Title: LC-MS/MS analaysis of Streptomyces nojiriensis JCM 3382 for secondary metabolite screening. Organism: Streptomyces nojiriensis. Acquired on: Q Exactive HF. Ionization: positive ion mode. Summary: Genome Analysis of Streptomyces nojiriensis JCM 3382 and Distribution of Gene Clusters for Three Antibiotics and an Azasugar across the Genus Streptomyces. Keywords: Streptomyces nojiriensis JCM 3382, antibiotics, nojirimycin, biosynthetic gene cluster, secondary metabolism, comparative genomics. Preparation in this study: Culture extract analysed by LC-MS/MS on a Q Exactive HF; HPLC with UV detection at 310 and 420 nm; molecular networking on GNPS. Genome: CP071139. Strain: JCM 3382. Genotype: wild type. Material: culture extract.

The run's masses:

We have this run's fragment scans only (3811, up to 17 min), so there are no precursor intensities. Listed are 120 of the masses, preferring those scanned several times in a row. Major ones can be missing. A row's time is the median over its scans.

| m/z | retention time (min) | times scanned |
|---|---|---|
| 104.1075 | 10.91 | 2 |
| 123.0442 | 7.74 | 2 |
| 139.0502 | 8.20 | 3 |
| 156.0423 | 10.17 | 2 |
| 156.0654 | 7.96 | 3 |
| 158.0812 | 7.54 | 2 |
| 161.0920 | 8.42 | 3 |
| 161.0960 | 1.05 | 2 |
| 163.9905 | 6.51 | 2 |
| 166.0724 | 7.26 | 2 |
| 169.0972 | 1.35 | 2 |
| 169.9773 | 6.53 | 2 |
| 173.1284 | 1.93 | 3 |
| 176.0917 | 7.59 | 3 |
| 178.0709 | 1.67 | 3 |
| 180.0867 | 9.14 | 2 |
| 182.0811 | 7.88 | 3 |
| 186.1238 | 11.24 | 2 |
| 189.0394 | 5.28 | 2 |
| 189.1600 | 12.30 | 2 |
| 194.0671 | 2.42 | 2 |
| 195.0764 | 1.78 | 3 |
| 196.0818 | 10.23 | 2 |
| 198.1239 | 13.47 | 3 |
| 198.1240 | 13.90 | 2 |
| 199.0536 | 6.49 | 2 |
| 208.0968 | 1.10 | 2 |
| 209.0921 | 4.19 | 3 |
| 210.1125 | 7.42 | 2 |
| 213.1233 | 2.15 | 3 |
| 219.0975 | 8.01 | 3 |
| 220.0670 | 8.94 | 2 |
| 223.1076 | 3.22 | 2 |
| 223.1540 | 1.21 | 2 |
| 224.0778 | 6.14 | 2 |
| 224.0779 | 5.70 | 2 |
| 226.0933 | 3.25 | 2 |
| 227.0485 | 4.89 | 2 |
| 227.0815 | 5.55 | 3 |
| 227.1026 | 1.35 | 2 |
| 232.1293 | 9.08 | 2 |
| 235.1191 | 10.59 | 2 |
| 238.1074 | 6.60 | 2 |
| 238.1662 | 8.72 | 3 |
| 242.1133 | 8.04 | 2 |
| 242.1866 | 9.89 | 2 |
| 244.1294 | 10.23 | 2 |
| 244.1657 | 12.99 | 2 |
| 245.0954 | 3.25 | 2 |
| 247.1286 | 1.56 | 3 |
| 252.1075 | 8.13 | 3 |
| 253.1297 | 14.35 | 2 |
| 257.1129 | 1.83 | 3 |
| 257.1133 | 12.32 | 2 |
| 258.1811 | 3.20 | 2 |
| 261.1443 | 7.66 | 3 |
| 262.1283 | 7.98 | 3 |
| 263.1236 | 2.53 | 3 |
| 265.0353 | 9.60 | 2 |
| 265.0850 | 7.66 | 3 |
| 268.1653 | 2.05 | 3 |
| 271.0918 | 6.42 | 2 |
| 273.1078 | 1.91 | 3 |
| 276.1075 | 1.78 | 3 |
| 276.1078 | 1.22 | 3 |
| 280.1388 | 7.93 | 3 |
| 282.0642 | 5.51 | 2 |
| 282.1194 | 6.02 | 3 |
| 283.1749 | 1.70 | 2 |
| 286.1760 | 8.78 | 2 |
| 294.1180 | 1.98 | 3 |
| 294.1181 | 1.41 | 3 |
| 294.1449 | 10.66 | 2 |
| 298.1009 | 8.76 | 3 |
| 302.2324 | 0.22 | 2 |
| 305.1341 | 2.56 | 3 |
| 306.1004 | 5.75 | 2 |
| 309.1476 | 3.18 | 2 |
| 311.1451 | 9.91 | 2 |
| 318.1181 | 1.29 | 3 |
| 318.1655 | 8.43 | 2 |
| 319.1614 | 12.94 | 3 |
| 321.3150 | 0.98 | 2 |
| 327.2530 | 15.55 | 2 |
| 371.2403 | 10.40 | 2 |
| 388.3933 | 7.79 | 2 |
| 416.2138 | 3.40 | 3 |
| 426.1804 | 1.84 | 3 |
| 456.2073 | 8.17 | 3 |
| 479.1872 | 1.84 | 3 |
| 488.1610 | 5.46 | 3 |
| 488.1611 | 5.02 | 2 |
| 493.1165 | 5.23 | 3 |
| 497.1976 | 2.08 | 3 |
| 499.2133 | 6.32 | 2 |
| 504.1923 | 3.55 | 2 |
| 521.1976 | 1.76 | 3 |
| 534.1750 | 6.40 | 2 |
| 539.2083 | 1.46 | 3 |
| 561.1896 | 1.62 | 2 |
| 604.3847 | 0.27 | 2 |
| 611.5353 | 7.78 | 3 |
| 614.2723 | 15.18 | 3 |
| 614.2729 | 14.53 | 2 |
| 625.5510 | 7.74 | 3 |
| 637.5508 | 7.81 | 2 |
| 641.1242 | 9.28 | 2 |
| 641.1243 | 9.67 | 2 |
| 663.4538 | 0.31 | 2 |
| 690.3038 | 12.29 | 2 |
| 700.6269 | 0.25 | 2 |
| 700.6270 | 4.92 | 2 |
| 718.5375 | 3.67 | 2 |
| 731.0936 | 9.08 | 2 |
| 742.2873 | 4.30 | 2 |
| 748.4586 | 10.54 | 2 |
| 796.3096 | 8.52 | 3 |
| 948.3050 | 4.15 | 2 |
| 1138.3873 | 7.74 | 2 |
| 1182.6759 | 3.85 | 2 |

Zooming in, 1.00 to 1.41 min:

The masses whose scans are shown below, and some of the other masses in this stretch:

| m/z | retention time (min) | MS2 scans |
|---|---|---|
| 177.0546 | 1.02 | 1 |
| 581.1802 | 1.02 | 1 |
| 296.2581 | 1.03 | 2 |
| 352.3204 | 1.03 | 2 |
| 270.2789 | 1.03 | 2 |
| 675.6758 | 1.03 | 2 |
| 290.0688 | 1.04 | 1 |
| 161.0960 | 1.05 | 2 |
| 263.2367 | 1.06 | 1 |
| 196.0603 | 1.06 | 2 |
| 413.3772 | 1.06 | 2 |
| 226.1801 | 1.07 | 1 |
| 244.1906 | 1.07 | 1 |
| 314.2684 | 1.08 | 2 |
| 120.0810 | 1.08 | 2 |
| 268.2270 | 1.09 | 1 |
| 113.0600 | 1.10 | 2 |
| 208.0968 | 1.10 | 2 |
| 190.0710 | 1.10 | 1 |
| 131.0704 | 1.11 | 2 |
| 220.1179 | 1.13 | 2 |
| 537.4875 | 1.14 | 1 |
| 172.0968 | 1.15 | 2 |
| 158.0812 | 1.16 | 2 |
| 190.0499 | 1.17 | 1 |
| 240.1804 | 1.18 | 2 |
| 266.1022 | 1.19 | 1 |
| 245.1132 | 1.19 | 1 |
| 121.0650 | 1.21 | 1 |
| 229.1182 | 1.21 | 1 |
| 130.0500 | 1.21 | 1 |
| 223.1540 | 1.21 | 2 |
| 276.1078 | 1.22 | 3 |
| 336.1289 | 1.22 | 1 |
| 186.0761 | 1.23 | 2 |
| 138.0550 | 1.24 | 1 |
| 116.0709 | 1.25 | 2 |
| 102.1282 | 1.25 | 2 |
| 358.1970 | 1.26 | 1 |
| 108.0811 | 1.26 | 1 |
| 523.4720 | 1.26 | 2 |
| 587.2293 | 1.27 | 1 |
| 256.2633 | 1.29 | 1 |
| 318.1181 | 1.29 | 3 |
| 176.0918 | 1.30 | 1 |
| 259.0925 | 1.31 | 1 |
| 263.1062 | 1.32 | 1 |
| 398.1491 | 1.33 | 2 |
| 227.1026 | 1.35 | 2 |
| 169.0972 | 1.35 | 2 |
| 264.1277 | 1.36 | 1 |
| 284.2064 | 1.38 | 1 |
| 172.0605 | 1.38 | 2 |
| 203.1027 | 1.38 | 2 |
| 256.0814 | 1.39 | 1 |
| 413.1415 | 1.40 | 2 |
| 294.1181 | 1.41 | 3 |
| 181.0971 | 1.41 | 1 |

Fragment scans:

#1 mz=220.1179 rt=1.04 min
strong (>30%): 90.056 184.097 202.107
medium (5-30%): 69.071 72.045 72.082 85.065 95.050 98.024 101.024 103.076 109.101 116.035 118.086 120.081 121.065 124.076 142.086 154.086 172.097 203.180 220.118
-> C9H17NO5, [M+H]+: pantothenic acid or an isomer (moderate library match). CC(C)(CO)C(O)C(=O)NCCC(=O)O.
Peak formulas, by exact mass: 69.071: C5H9+ loss of C4H9NO5; 72.045: C3H6NO+ loss of C6H12O4; 85.065: C5H9O+ loss of C4H9NO4; 90.056: C3H8NO2+ loss of C6H10O3; 95.050: C6H7O+; 98.024: C4H4NO2+; 103.076: C5H11O2+ loss of C4H7NO3; 116.035: C4H6NO3+ loss of C5H12O2; 124.076: C7H10NO+; 142.086: C7H12NO2+ loss of C2H6O3; 184.097: C9H14NO3+ loss of 2 H2O; 202.107: C9H16NO4+ loss of H2O; 220.118: C9H18NO5+ (precursor)

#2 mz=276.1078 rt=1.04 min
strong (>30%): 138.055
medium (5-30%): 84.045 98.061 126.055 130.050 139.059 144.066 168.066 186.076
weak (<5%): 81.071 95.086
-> The ion is C11H18NO7+. Estimated probability 1.00. Class: Organooxygen compounds.
Peak formulas, by exact mass: 84.045: C4H6NO+ loss of C7H12O6; 98.061: C5H8NO+ loss of C6H10O6; 126.055: C6H8NO2+ loss of C5H10O5; 130.050: C5H8NO3+ loss of C6H10O4; 138.055: C7H8NO2+ loss of C4H10O5; 144.066: C6H10NO3+ loss of C5H8O4; 168.066: C8H10NO3+ loss of C3H8O4; 186.076: C8H12NO4+ loss of C3H6O3

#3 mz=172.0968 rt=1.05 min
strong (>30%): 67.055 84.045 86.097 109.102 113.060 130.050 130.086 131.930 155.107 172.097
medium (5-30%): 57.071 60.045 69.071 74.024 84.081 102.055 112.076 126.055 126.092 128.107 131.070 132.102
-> Ion C8H14NO3+, likely [M+H]+ of C8H13NO3; structure open. Estimated probability 0.80.
Peak formulas, by exact mass: 57.071: C4H9+ loss of C4H5NO3; 60.045: C2H6NO+ loss of C6H8O2; 67.055: C5H7+ loss of C3H7NO3; 69.071: C5H9+ loss of C3H5NO3; 74.024: C2H4NO2+ loss of C6H10O; 84.045: C4H6NO+ loss of C4H8O2; 84.081: C5H10N+ loss of C3H4O3; 86.097: C5H12N+ loss of C3H2O3; 102.055: C4H8NO2+ loss of C4H6O; 112.076: C6H10NO+ loss of C2H4O2; 113.060: C6H9O2+ loss of C2H5NO; 126.055: C6H8NO2+ loss of C2H6O; 126.092: C7H12NO+ loss of CH2O2; 128.107: C7H14NO+ loss of CO2; 130.050: C5H8NO3+ loss of C3H6; 130.086: C6H12NO2+ loss of C2H2O; 131.070: C6H11O3+ loss of C2H3N; 172.097: C8H14NO3+ (precursor)

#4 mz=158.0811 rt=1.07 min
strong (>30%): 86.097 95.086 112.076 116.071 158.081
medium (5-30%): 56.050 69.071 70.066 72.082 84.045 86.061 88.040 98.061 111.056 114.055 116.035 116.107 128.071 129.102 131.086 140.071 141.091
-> Ion C7H12NO3+, likely [M+H]+ of C7H11NO3; structure open. Estimated probability 0.89.
Peak formulas, by exact mass: 56.050: C3H6N+ loss of C4H6O3; 69.071: C5H9+ loss of C2H3NO3; 70.066: C4H8N+ loss of C3H4O3; 72.082: C4H10N+ loss of C3H2O3; 84.045: C4H6NO+ loss of C3H6O2; 86.061: C4H8NO+ loss of C3H4O2; 86.097: C5H12N+ loss of C2O3; 88.040: C3H6NO2+ loss of C4H6O; 98.061: C5H8NO+ loss of C2H4O2; 112.076: C6H10NO+ loss of CH2O2; 114.055: C5H8NO2+ loss of C2H4O; 116.035: C4H6NO3+ loss of C3H6; 116.071: C5H10NO2+ loss of C2H2O; 128.071: C6H10NO2+ loss of CH2O; 140.071: C7H10NO2+ loss of H2O; 158.081: C7H12NO3+ (precursor)
Candidates for C7H11NO3 [M+H]+, with the chance of each: N-acetylproline, CC(=O)N1CCCC1C(=O)O, p=0.15; something else, p=0.85

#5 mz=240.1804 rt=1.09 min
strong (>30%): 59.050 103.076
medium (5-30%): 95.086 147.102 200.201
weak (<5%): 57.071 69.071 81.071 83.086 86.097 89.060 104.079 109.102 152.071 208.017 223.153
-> [M+NH4]+ of C10H22O5; best candidate, uncertain: Tetraglyme, COCCOCCOCCOCCOC. Estimated probability 0.64.
Peak formulas, by exact mass: 59.050: C3H7O+; 69.071: C5H9+; 95.086: C7H11+; 103.076: C5H11O2+; 147.102: C7H15O3+
Candidates for C10H22O5 [M+NH4]+, with the chance of each: Tetraglyme, COCCOCCOCCOCCOC, p=0.64; something else, p=0.36

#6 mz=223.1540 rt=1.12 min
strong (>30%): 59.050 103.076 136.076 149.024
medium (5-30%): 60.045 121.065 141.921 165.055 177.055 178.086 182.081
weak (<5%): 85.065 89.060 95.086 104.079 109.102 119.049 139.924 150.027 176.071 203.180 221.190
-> Appears at about the same time as scan 5, and the two masses fit one molecule, C10H22O5, as [M+NH4]+ there and [M+H]+ here. So this ion is probably C10H23O5+.
Peak formulas, by exact mass: 59.050: C3H7O+ loss of C7H16O4; 89.060: C4H9O2+ loss of C6H14O3; 95.086: C7H11+; 103.076: C5H11O2+ loss of C5H12O3; 121.065: C8H9O+

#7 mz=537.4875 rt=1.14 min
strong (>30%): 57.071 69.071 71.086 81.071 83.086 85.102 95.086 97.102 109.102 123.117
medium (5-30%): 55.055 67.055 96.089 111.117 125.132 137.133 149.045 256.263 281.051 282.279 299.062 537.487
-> Ion formula probably C34H65O4+.
Peak formulas, by exact mass: 55.055: C4H7+; 57.071: C4H9+; 67.055: C5H7+; 69.071: C5H9+; 71.086: C5H11+; 81.071: C6H9+; 83.086: C6H11+; 85.102: C6H13+; 95.086: C7H11+; 97.102: C7H13+; 109.102: C8H13+; 111.117: C8H15+; 123.117: C9H15+; 125.132: C9H17+; 137.133: C10H17+; 537.487: C34H65O4+ (precursor)

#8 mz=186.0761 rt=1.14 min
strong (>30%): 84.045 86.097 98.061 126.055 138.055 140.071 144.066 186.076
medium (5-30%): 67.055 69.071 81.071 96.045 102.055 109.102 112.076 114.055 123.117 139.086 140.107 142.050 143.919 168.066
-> The ion is C8H12NO4+. Estimated probability 0.98.
Peak formulas, by exact mass: 67.055: C5H7+ loss of C3H5NO4; 69.071: C5H9+ loss of C3H3NO4; 81.071: C6H9+ loss of C2H3NO4; 84.045: C4H6NO+ loss of C4H6O3; 86.097: C5H12N+ loss of C3O4; 96.045: C5H6NO+ loss of C3H6O3; 98.061: C5H8NO+ loss of C3H4O3; 102.055: C4H8NO2+ loss of C4H4O2; 112.076: C6H10NO+ loss of C2H2O3; 114.055: C5H8NO2+ loss of C3H4O2; 126.055: C6H8NO2+ loss of C2H4O2; 138.055: C7H8NO2+ loss of CH4O2; 140.071: C7H10NO2+ loss of CH2O2; 142.050: C6H8NO3+ loss of C2H4O; 144.066: C6H10NO3+ loss of C2H2O; 168.066: C8H10NO3+ loss of H2O; 186.076: C8H12NO4+ (precursor)

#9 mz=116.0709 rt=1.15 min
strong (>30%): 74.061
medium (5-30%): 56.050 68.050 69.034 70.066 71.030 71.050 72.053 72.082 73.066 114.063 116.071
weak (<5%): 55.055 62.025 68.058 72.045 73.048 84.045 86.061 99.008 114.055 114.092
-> Ion C5H10NO2+, likely [M+H]+ of C5H9NO2; structure open. Estimated probability 0.94.
Peak formulas, by exact mass: 56.050: C3H6N+ loss of C2H4O2; 62.025: CH4NO2+ loss of C4H6; 68.050: C4H6N+ loss of CH4O2; 69.034: C4H5O+ loss of CH5NO; 70.066: C4H8N+ loss of CH2O2; 71.050: C4H7O+ loss of CH3NO; 72.082: C4H10N+ loss of CO2; 73.066: C4H9O+ loss of HNCO; 74.061: C3H8NO+ loss of C2H2O

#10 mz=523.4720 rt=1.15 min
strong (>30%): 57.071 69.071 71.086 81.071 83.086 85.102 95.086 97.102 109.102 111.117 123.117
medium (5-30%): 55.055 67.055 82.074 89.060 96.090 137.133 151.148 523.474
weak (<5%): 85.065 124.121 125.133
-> Ion C33H63O4+, likely [M+H-H2O]+ of C33H64O5; structure open. Estimated probability 0.94.
Peak formulas, by exact mass: 55.055: C4H7+; 57.071: C4H9+; 67.055: C5H7+; 69.071: C5H9+; 71.086: C5H11+; 81.071: C6H9+; 83.086: C6H11+; 85.065: C5H9O+; 85.102: C6H13+; 95.086: C7H11+; 97.102: C7H13+; 109.102: C8H13+; 111.117: C8H15+; 123.117: C9H15+; 125.133: C9H17+; 137.133: C10H17+; 151.148: C11H19+; 523.474: C33H63O4+ (precursor)

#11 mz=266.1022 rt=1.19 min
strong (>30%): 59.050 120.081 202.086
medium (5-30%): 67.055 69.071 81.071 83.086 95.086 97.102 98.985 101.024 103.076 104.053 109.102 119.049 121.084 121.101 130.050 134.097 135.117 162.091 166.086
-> Likely N-succinyl-phenylalanine, O=C(O)CCC(=O)NC(Cc1ccccc1)C(=O)O (C13H15NO5, [M+H]+). Estimated probability 0.72.
Peak formulas, by exact mass: 59.050: C3H7O+; 67.055: C5H7+ loss of C8H9NO5; 69.071: C5H9+ loss of C8H7NO5; 81.071: C6H9+ loss of C7H7NO5; 83.086: C6H11+ loss of C7H5NO5; 95.086: C7H11+ loss of C6H5NO5; 97.102: C7H13+ loss of C6H3NO5; 101.024: C4H5O3+ from *C(=O)CCC(=O)O; 103.076: C5H11O2+ loss of C8H5NO3; 109.102: C8H13+ loss of C5H3NO5; 119.049: C8H7O+ loss of C5H9NO4; 120.081: C8H10N+ phenylalanine immonium; 121.101: C9H13+ loss of C4H3NO5; 130.050: C5H8NO3+ loss of C8H8O2; 134.097: C9H12N+ loss of C4H4O5; 135.117: C10H15+ loss of C3HNO5; 162.091: C10H12NO+ loss of C3H4O4; 166.086: C9H12NO2+ from *NC(Cc1ccccc1)C(=O)O; 202.086: C12H12NO2+ loss of CH2O2 + H2O
Candidates for C13H15NO5 [M+H]+, with the chance of each: N-succinyl-phenylalanine, O=C(O)CCC(=O)NC(Cc1ccccc1)C(=O)O, p=0.72; something else, p=0.28

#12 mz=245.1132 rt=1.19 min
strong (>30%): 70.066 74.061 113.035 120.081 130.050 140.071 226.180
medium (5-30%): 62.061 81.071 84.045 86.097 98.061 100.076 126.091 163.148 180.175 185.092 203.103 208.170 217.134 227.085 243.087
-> Ion C10H17N2O5+, likely [M+H]+ of C10H16N2O5; structure open. Estimated probability 0.96.
Peak formulas, by exact mass: 62.061: C2H8NO+ loss of C8H9NO4; 70.066: C4H8N+ loss of C6H9NO5; 74.061: C3H8NO+ loss of C7H9NO4; 81.071: C6H9+ loss of C4H8N2O5; 84.045: C4H6NO+ loss of C6H11NO4; 86.097: C5H12N+ loss of C5H5NO5; 98.061: C5H8NO+ loss of C5H9NO4; 100.076: C5H10NO+ loss of C5H7NO4; 113.035: C4H5N2O2+ loss of C6H12O3; 120.081: C8H10N+ loss of C2H7NO5; 126.091: C7H12NO+ loss of C3H5NO4; 130.050: C5H8NO3+ loss of C5H9NO2; 140.071: C7H10NO2+ loss of C3H7NO3; 185.092: C8H13N2O3+ loss of C2H4O2; 203.103: C8H15N2O4+ loss of C2H2O

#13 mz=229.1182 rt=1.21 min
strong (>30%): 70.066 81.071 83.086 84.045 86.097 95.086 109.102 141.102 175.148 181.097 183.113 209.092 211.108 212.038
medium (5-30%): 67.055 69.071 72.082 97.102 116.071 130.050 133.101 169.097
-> Ion C10H17N2O4+, likely [M+H]+ of C10H16N2O4; structure open. Estimated probability 0.84.
Peak formulas, by exact mass: 67.055: C5H7+ loss of C5H10N2O4; 69.071: C5H9+ loss of C5H8N2O4; 70.066: C4H8N+ loss of C6H9NO4; 72.082: C4H10N+ loss of C6H7NO4; 81.071: C6H9+ loss of C4H8N2O4; 83.086: C6H11+ loss of C4H6N2O4; 84.045: C4H6NO+ loss of C6H11NO3; 86.097: C5H12N+ loss of C5H5NO4; 95.086: C7H11+ loss of C3H6N2O4; 97.102: C7H13+ loss of C3H4N2O4; 109.102: C8H13+ loss of C2H4N2O4; 116.071: C5H10NO2+ loss of C5H7NO2; 130.050: C5H8NO3+ loss of C5H9NO; 141.102: C7H13N2O+ loss of C3H4O3; 169.097: C8H13N2O2+ loss of C2H4O2; 181.097: C9H13N2O2+ loss of CH4O2; 183.113: C9H15N2O2+ loss of CH2O2; 211.108: C10H15N2O3+ loss of H2O

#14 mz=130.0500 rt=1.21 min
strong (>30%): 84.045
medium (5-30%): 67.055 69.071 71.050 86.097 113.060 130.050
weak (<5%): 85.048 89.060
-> Ion C5H8NO3+, likely [M+H]+ of C5H7NO3; structure open. Estimated probability 0.75.
Peak formulas, by exact mass: 71.050: C4H7O+ loss of CHNO2; 84.045: C4H6NO+ loss of CH2O2; 130.050: C5H8NO3+ (precursor)
Candidates, with the chance of each: Pyroglutamic acid, O=C1CCC(C(=O)O)N1 as [M+H]+, p=0.14; glutamic acid, NC(CCC(=O)O)C(=O)O as [M+H-H2O]+, p=0.14; 4-hydroxy-2,3-dihydro-1H-pyrrole-2-carboxylic acid, O=C(O)C1CC(O)=CN1 as [M+H]+, p=0.07; 3,4-dihydro-2H-1,4-oxazine-3-carboxylic acid, O=C(O)C1COC=CN1 as [M+H]+, p=0.05; something else, p=0.60

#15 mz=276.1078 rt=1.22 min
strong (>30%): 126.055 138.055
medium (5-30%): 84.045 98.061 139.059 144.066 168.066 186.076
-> The ion is C11H18NO7+. Estimated probability 1.00. Class: Organooxygen compounds.
Peak formulas, by exact mass: 84.045: C4H6NO+ loss of C7H12O6; 98.061: C5H8NO+ loss of C6H10O6; 126.055: C6H8NO2+ loss of C5H10O5; 138.055: C7H8NO2+ loss of C4H10O5; 144.066: C6H10NO3+ loss of C5H8O4; 168.066: C8H10NO3+ loss of C3H8O4; 186.076: C8H12NO4+ loss of C3H6O3

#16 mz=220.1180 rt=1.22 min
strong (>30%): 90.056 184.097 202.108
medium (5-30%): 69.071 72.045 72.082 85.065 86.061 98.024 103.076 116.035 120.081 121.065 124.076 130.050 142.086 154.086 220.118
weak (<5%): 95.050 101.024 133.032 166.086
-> pantothenic acid, C9H17NO5, [M+H]+, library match (level 2). SMILES CC(C)(CO)C(O)C(=O)NCCC(=O)O No standard was run, so an isomer is possible.
Peak formulas, by exact mass: 69.071: C5H9+ loss of C4H9NO5; 72.045: C3H6NO+ loss of C6H12O4; 85.065: C5H9O+ loss of C4H9NO4; 90.056: C3H8NO2+ loss of C6H10O3; 95.050: C6H7O+; 98.024: C4H4NO2+; 103.076: C5H11O2+ from *C(O)C(C)(C)CO; 116.035: C4H6NO3+ from *C(=O)NCCC(=O)O; 124.076: C7H10NO+; 142.086: C7H12NO2+ loss of C2H6O3; 166.086: C9H12NO2+ loss of 3 H2O; 184.097: C9H14NO3+ loss of 2 H2O; 202.108: C9H16NO4+ loss of H2O; 220.118: C9H18NO5+ (precursor)

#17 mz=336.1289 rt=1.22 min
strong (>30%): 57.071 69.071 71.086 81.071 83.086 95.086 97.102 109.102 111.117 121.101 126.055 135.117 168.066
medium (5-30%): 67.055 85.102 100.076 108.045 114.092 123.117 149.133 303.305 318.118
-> Ion formula probably C13H22NO9+. Estimated probability 0.59.
Peak formulas, by exact mass: 57.071: C4H9+; 67.055: C5H7+; 69.071: C5H9+; 71.086: C5H11+; 81.071: C6H9+; 83.086: C6H11+; 85.102: C6H13+; 95.086: C7H11+; 97.102: C7H13+; 100.076: C5H10NO+; 108.045: C6H6NO+; 109.102: C8H13+; 111.117: C8H15+; 114.092: C6H12NO+; 121.101: C9H13+; 123.117: C9H15+; 126.055: C6H8NO2+; 135.117: C10H15+; 149.133: C11H17+ loss of C2H5NO9; 168.066: C8H10NO3+ loss of C5H12O6

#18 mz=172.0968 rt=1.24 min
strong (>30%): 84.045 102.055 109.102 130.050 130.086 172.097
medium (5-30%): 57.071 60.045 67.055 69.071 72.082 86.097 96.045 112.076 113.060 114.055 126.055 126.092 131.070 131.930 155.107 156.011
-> Ion C8H14NO3+, likely [M+H]+ of C8H13NO3; structure open. Estimated probability 0.80.
Peak formulas, by exact mass: 57.071: C4H9+ loss of C4H5NO3; 60.045: C2H6NO+ loss of C6H8O2; 67.055: C5H7+ loss of C3H7NO3; 69.071: C5H9+ loss of C3H5NO3; 72.082: C4H10N+ loss of C4H4O3; 84.045: C4H6NO+ loss of C4H8O2; 86.097: C5H12N+ loss of C3H2O3; 96.045: C5H6NO+ loss of C3H8O2; 102.055: C4H8NO2+ loss of C4H6O; 112.076: C6H10NO+ loss of C2H4O2; 113.060: C6H9O2+ loss of C2H5NO; 114.055: C5H8NO2+ loss of C3H6O; 126.055: C6H8NO2+ loss of C2H6O; 126.092: C7H12NO+ loss of CH2O2; 130.050: C5H8NO3+ loss of C3H6; 130.086: C6H12NO2+ loss of C2H2O; 131.070: C6H11O3+ loss of C2H3N; 172.097: C8H14NO3+ (precursor)

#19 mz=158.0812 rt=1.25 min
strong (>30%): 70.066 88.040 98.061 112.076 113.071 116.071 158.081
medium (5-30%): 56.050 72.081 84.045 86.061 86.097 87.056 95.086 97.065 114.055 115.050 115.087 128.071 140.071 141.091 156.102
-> Ion C7H12NO3+, likely [M+H]+ of C7H11NO3; structure open. Estimated probability 0.99.
Peak formulas, by exact mass: 56.050: C3H6N+ loss of C4H6O3; 70.066: C4H8N+ loss of C3H4O3; 72.081: C4H10N+ loss of C3H2O3; 84.045: C4H6NO+ loss of C3H6O2; 86.061: C4H8NO+ loss of C3H4O2; 86.097: C5H12N+ loss of C2O3; 88.040: C3H6NO2+ loss of C4H6O; 97.065: C6H9O+ loss of CH3NO2; 98.061: C5H8NO+ loss of C2H4O2; 112.076: C6H10NO+ loss of CH2O2; 114.055: C5H8NO2+ loss of C2H4O; 116.071: C5H10NO2+ loss of C2H2O; 128.071: C6H10NO2+ loss of CH2O; 140.071: C7H10NO2+ loss of H2O; 158.081: C7H12NO3+ (precursor)
Candidates for C7H11NO3 [M+H]+, with the chance of each: N-acetylproline, CC(=O)N1CCCC1C(=O)O, p=0.17; 2-acetamidopent-3-enoic acid, CC=CC(NC(C)=O)C(=O)O, p=0.08; something else, p=0.75

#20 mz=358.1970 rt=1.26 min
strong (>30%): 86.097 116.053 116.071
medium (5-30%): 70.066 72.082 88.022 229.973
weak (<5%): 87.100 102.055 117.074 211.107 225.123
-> Ion C16H28N3O6+, likely [M+H]+ of C16H27N3O6; structure open. Estimated probability 0.92.
Peak formulas, by exact mass: 70.066: C4H8N+; 72.082: C4H10N+; 86.097: C5H12N+; 116.071: C5H10NO2+
Candidates for C16H27N3O6 [M+H]+, with the chance of each: CCC(C)C(NC(=O)C(CO)NC(C)=O)C(=O)N1CCCC1C(=O)O (in silico), p=0.12; something else, p=0.88

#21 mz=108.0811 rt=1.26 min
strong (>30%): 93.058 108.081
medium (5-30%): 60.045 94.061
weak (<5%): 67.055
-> Ion C7H10N+, likely [M+H]+ of C7H9N; structure open. Estimated probability 0.95.
Peak formulas, by exact mass: 67.055: C5H7+ loss of C2H3N; 93.058: C6H7N+•; 108.081: C7H10N+ (precursor)
Candidates for C7H9N [M+H]+, with the chance of each: N-Methylaniline, CNc1ccccc1, p=0.10; 4-ethylpyridine, CCc1ccncc1, p=0.06; o-Toluidine, Cc1ccccc1N, p=0.06; 3-ethylpyridine, CCc1cccnc1, p=0.05; something else, p=0.73

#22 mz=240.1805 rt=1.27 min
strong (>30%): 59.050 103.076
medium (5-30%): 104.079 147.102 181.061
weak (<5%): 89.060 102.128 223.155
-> [M+NH4]+ of C10H22O5: Tetraglyme, COCCOCCOCCOCCOC. Estimated probability 0.97. Class: Organooxygen compounds.
Peak formulas, by exact mass: 59.050: C3H7O+; 103.076: C5H11O2+ from *CCOCCOC; 147.102: C7H15O3+ from *CCOCCOCCOC; 223.155: C10H23O5+ loss of NH3
Candidates for C10H22O5 [M+NH4]+, with the chance of each: Tetraglyme, COCCOCCOCCOCCOC, p=0.97; something else, p=0.03

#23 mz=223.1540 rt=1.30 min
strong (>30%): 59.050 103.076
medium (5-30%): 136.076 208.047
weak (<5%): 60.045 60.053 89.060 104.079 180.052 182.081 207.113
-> Comes out with scan 22, and together they fit one molecule, C10H22O5, as [M+NH4]+ there and [M+H]+ here. [M+H]+ of C10H22O5; best candidate, uncertain: Tetraglyme, COCCOCCOCCOCCOC. This ion alone may not settle the call. Estimated probability 0.58.
Peak formulas, by exact mass: 59.050: C3H7O+ loss of C7H16O4; 103.076: C5H11O2+ loss of C5H12O3

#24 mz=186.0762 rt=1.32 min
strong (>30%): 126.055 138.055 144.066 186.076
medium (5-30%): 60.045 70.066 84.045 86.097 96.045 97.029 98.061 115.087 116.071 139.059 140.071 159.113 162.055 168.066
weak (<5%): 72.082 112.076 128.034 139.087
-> The ion is C8H12NO4+. Estimated probability 1.00.
Peak formulas, by exact mass: 60.045: C2H6NO+ loss of C6H6O3; 70.066: C4H8N+ loss of C4H4O4; 72.082: C4H10N+ loss of C4H2O4; 84.045: C4H6NO+ loss of C4H6O3; 86.097: C5H12N+ loss of C3O4; 96.045: C5H6NO+ loss of C3H6O3; 97.029: C5H5O2+ loss of C3H7NO2; 98.061: C5H8NO+ loss of C3H4O3; 112.076: C6H10NO+ loss of C2H2O3; 116.071: C5H10NO2+ loss of C3H2O2; 126.055: C6H8NO2+ loss of C2H4O2; 128.034: C5H6NO3+ loss of C3H6O; 138.055: C7H8NO2+ loss of CH4O2; 140.071: C7H10NO2+ loss of CH2O2; 144.066: C6H10NO3+ loss of C2H2O; 168.066: C8H10NO3+ loss of H2O; 186.076: C8H12NO4+ (precursor)

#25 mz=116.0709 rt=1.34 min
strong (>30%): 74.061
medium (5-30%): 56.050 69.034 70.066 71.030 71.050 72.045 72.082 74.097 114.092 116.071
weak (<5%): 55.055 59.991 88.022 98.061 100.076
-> The ion is C5H10NO2+. Possibly formed in the source. Estimated probability 0.99.
Peak formulas, by exact mass: 56.050: C3H6N+ loss of C2H4O2; 69.034: C4H5O+ loss of CH5NO; 70.066: C4H8N+ loss of CH2O2; 71.050: C4H7O+ loss of CH3NO; 72.045: C3H6NO+ loss of C2H4O; 72.082: C4H10N+ loss of CO2; 74.061: C3H8NO+ loss of C2H2O; 98.061: C5H8NO+ loss of H2O; 116.071: C5H10NO2+ (precursor)

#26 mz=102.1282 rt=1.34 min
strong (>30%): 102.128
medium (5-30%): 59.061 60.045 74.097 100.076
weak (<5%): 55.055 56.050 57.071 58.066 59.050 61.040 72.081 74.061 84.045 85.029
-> Losses from the precursor: C2H4 to 74.097. Small ions: 72.081 C4H10N+.

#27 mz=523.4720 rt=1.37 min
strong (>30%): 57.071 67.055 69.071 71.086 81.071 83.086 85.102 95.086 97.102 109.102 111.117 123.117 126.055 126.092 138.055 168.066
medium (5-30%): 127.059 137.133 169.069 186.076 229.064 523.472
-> Ion C33H63O4+, likely [M+H-H2O]+ of C33H64O5; structure open. Estimated probability 0.89.
Peak formulas, by exact mass: 57.071: C4H9+; 67.055: C5H7+; 69.071: C5H9+; 71.086: C5H11+; 81.071: C6H9+; 83.086: C6H11+; 85.102: C6H13+; 95.086: C7H11+; 97.102: C7H13+; 109.102: C8H13+; 111.117: C8H15+; 123.117: C9H15+; 137.133: C10H17+; 523.472: C33H63O4+ (precursor)

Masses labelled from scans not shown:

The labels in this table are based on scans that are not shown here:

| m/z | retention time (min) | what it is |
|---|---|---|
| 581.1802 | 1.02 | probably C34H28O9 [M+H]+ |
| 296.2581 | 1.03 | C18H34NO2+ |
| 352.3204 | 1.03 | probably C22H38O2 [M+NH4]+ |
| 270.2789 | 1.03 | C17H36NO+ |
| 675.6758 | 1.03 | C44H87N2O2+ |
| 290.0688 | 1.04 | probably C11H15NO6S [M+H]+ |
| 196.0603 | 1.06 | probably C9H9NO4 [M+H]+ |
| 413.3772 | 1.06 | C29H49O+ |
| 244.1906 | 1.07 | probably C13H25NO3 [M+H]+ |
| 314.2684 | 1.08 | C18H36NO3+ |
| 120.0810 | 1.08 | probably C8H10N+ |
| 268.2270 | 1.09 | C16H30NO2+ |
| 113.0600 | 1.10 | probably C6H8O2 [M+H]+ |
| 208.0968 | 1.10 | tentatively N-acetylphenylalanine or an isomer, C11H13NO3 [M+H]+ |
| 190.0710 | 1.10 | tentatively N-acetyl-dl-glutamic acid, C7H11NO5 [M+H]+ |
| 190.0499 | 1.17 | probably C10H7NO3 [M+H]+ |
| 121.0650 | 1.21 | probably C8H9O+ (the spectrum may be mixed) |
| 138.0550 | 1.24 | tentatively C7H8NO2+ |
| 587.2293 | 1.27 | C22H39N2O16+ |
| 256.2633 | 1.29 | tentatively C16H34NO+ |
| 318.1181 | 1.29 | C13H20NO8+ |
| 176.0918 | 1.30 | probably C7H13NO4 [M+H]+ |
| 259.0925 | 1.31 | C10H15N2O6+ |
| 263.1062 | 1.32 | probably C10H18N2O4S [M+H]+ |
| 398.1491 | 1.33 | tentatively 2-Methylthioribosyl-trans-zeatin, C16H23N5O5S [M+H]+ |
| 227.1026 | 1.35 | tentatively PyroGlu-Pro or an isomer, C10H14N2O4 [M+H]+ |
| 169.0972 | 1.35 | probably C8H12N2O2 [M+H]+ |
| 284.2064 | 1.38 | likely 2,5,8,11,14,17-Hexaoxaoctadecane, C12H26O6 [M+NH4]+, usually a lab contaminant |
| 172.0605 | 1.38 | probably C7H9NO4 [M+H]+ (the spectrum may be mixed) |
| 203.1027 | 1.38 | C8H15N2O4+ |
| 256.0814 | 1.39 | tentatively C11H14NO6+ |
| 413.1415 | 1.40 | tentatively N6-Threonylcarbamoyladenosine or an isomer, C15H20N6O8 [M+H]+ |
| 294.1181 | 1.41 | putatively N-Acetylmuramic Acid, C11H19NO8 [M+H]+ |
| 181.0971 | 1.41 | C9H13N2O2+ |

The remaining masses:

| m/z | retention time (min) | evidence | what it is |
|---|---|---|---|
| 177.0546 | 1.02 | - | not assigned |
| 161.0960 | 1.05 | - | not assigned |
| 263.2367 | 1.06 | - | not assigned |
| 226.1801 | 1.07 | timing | probably [M+H-H2O]+ of the molecule that gives 244.1906 (C13H25NO3) |
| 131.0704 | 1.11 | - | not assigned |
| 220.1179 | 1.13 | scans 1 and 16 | putatively pantothenic acid, C9H17NO5 [M+H]+ |
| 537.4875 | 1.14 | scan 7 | tentatively C34H65O4+ |
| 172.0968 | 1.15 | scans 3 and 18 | probably C8H13NO3 [M+H]+ |
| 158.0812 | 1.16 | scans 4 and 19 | probably C7H11NO3 [M+H]+ |
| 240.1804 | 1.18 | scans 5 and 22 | Tetraglyme, C10H22O5 [M+NH4]+, usually a lab contaminant |
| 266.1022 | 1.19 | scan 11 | likely N-succinyl-phenylalanine, C13H15NO5 [M+H]+ |
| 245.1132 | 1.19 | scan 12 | probably C10H16N2O5 [M+H]+ |
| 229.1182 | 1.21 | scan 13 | probably C10H16N2O4 [M+H]+ |
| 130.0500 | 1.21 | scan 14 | probably C5H7NO3 [M+H]+ |
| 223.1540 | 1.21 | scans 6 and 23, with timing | probably [M+H]+ of the molecule that gives 240.1804 (Tetraglyme), usually a lab contaminant |
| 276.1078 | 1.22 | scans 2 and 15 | C11H18NO7+ |
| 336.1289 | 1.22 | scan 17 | tentatively C13H22NO9+ |
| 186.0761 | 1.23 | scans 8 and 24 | C8H12NO4+ |
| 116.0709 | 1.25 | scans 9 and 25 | probably C5H9NO2 [M+H]+ |
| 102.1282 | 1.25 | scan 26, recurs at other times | not assigned (perhaps background, or a peak's tail) |
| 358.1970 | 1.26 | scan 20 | probably C16H27N3O6 [M+H]+ |
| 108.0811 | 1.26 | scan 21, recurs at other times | probably C7H9N [M+H]+ (perhaps background, or a peak's tail) |
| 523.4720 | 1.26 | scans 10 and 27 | probably C33H64O5 [M+H-H2O]+ |
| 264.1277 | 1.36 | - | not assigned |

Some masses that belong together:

- At 1.07 min, 2 masses probably come from one molecule, C13H25NO3: 244.1906 [M+H]+ and 226.1801 [M+H-H2O]+.
- At 1.18 min, 2 masses probably come from one molecule, Tetraglyme (C10H22O5), usually a lab contaminant: 240.1804 [M+NH4]+ and 223.1540 [M+H]+.